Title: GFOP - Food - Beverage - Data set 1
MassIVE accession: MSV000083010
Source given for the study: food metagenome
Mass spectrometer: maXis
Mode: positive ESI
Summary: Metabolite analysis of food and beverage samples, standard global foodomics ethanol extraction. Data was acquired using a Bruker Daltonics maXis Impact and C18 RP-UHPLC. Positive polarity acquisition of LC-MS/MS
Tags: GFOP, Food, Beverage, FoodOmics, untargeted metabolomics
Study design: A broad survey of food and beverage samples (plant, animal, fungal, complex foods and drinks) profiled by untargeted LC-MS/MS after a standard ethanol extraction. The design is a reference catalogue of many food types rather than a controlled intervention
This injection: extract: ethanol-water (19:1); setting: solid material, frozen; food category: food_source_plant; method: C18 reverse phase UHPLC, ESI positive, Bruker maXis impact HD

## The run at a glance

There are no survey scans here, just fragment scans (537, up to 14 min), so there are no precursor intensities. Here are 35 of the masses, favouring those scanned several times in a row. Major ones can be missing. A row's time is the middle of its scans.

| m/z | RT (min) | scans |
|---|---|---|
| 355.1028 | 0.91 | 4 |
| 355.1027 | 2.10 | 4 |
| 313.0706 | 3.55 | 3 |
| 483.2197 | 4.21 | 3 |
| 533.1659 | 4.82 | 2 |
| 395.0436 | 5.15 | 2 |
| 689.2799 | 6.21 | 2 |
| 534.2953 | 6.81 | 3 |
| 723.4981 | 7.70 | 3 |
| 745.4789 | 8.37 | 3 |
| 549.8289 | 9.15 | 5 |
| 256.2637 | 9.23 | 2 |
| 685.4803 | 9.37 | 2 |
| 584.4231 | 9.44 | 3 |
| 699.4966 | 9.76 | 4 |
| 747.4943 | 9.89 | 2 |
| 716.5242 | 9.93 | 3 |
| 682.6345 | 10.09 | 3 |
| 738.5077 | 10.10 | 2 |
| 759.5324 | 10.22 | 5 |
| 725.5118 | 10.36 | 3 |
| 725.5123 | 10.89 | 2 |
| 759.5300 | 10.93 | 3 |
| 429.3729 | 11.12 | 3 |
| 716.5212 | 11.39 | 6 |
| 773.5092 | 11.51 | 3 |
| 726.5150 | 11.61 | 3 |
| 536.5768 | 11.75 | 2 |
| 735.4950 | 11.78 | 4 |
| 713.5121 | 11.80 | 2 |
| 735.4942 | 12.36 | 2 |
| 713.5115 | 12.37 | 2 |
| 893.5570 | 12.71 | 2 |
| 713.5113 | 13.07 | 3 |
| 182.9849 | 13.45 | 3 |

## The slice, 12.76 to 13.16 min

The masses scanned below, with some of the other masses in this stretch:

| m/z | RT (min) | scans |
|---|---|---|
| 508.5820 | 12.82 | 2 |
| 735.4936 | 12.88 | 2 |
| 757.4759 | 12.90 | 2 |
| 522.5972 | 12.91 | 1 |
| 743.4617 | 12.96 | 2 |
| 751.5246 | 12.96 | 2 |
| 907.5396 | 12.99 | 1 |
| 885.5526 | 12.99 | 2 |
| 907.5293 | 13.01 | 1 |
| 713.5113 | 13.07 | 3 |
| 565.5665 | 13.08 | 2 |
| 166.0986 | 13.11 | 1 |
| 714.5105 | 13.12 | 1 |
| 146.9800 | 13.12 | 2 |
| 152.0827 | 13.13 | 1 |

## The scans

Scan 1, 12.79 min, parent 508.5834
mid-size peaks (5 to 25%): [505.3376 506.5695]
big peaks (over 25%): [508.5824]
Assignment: Ion formula C35H74N+; adduct and structure open. A better scan would help confirm this.

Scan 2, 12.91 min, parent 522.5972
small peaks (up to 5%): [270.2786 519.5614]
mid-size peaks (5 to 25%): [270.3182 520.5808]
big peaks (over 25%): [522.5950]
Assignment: Ion formula C36H76N+; adduct and structure open. A better scan would help confirm this.

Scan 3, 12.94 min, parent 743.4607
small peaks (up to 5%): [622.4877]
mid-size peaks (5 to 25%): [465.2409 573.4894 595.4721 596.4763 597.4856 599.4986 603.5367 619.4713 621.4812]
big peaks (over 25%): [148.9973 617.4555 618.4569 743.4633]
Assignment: [M+Na]+ of C41H69O8P; a weak lead is CCC=CCC=CCC=CCCCCCCCC(=O)OCC(COP(=O)(O)OCC)OC(=O)CCCCCCCC=CCC=CCC=CCC or something close to it. Confidence 0.51. Likely class: Glycerophospholipids.
Peak formulas, by exact mass:
- 148.9973 C2H7NaO4P+
- 465.2409 C25H38O6P+
- 573.4894 C37H65O4+
- 595.4721 C39H63O4+
- 596.4763 C37H65NaO4+•
- 619.4713 C39H64NaO4+
- 743.4633 precursor

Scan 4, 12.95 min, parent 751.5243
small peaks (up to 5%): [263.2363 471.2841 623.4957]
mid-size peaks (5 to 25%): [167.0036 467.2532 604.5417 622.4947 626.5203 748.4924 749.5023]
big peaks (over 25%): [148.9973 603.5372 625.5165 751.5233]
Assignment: Ion C41H77NaO8P+, likely [M+Na]+ of C41H77O8P; structure open. Confidence 0.98. Likely class: Glycerophospholipids.
Peak formulas, by exact mass:
- 148.9973 C2H7NaO4P+
- 263.2363 C18H31O+
- 467.2532 C23H41NaO6P+
- 471.2841 C23H45NaO6P+
- 751.5233 precursor

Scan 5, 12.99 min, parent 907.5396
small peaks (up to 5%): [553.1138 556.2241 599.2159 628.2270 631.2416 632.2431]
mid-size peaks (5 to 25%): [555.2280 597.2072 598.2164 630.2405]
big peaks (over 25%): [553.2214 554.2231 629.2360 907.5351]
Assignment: Ion formula probably C55H72N4NaO6+. Confidence 0.51.
Ranked candidates for C55H72N4O6 [M+Na]+:
- Pheophytin-b, C=Cc1c(C)c2cc3nc(c4c5[nH]c(cc6nc(cc1[nH]2)C(C=O)=C6CC)c(C)c5C(=O)C4C(=O)OC)C(CCC(=O)OCC=C(C)CCCC(C)CCCC(C)CCCC(C)C)C3C 0.13
- something else 0.87
Peak formulas, by exact mass:
- 629.2360 C35H34N4NaO6+
- 907.5351 precursor

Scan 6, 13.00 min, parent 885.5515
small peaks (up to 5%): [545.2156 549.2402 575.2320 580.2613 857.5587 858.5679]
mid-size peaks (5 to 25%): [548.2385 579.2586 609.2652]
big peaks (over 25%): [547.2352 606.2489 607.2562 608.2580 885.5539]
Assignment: Ion C55H73N4O6+, likely [M+H]+ of C55H72N4O6; structure open. Confidence 0.90. Likely class: Tetrapyrroles and derivatives.
Peak formulas, by exact mass:
- 579.2586 C34H35N4O5+
- 606.2489 C35H34N4O6+•
- 607.2562 C35H35N4O6+
- 857.5587 C54H73N4O5+ loss of CO
- 885.5539 precursor

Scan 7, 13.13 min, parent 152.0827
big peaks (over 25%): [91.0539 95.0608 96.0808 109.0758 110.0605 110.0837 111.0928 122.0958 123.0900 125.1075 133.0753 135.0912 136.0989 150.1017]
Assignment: Neutral losses: HNCO to 109.0758. Low-mass fragments fit 110.0605 C6H8NO+, 109.0758 C6H9N2+, 96.0808 C6H10N+, 95.0608 C5H7N2+, 91.0539 C7H7+. Possible markers: 91.0539 (benzyl or tropylium). No formula scored well. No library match.

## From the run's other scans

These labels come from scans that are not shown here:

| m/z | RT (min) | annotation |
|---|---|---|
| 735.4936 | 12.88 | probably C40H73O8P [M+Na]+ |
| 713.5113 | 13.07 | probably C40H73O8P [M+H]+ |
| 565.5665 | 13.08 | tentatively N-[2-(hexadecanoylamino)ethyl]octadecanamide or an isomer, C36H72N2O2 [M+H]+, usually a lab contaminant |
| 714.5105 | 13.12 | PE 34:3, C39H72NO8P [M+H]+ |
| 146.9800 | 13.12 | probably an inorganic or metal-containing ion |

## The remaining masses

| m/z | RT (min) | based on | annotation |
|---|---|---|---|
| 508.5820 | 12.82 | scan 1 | probably C35H74N+ |
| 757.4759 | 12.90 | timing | probably [M+2Na-H]+ of the molecule that gives 735.4936 (C40H73O8P) |
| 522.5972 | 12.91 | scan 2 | probably C36H76N+ |
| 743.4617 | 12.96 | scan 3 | tentatively CCC=CCC=CCC=CCCCCCCCC(=O)OCC(COP(=O)(O)OCC)OC(=O)CCCCCCCC=CCC=CCC=CCC or an isomer, C41H69O8P [M+Na]+ |
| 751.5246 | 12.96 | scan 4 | probably C41H77O8P [M+Na]+ |
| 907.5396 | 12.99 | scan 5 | tentatively C55H72N4NaO6+ |
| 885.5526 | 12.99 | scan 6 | probably C55H72N4O6 [M+H]+ |
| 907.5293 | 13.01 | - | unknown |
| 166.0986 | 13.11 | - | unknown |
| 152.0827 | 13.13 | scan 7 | unknown |

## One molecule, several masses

- At 12.88 min, 2 masses probably come from one molecule, C40H73O8P: 735.4936 [M+Na]+ and 757.4759 [M+2Na-H]+.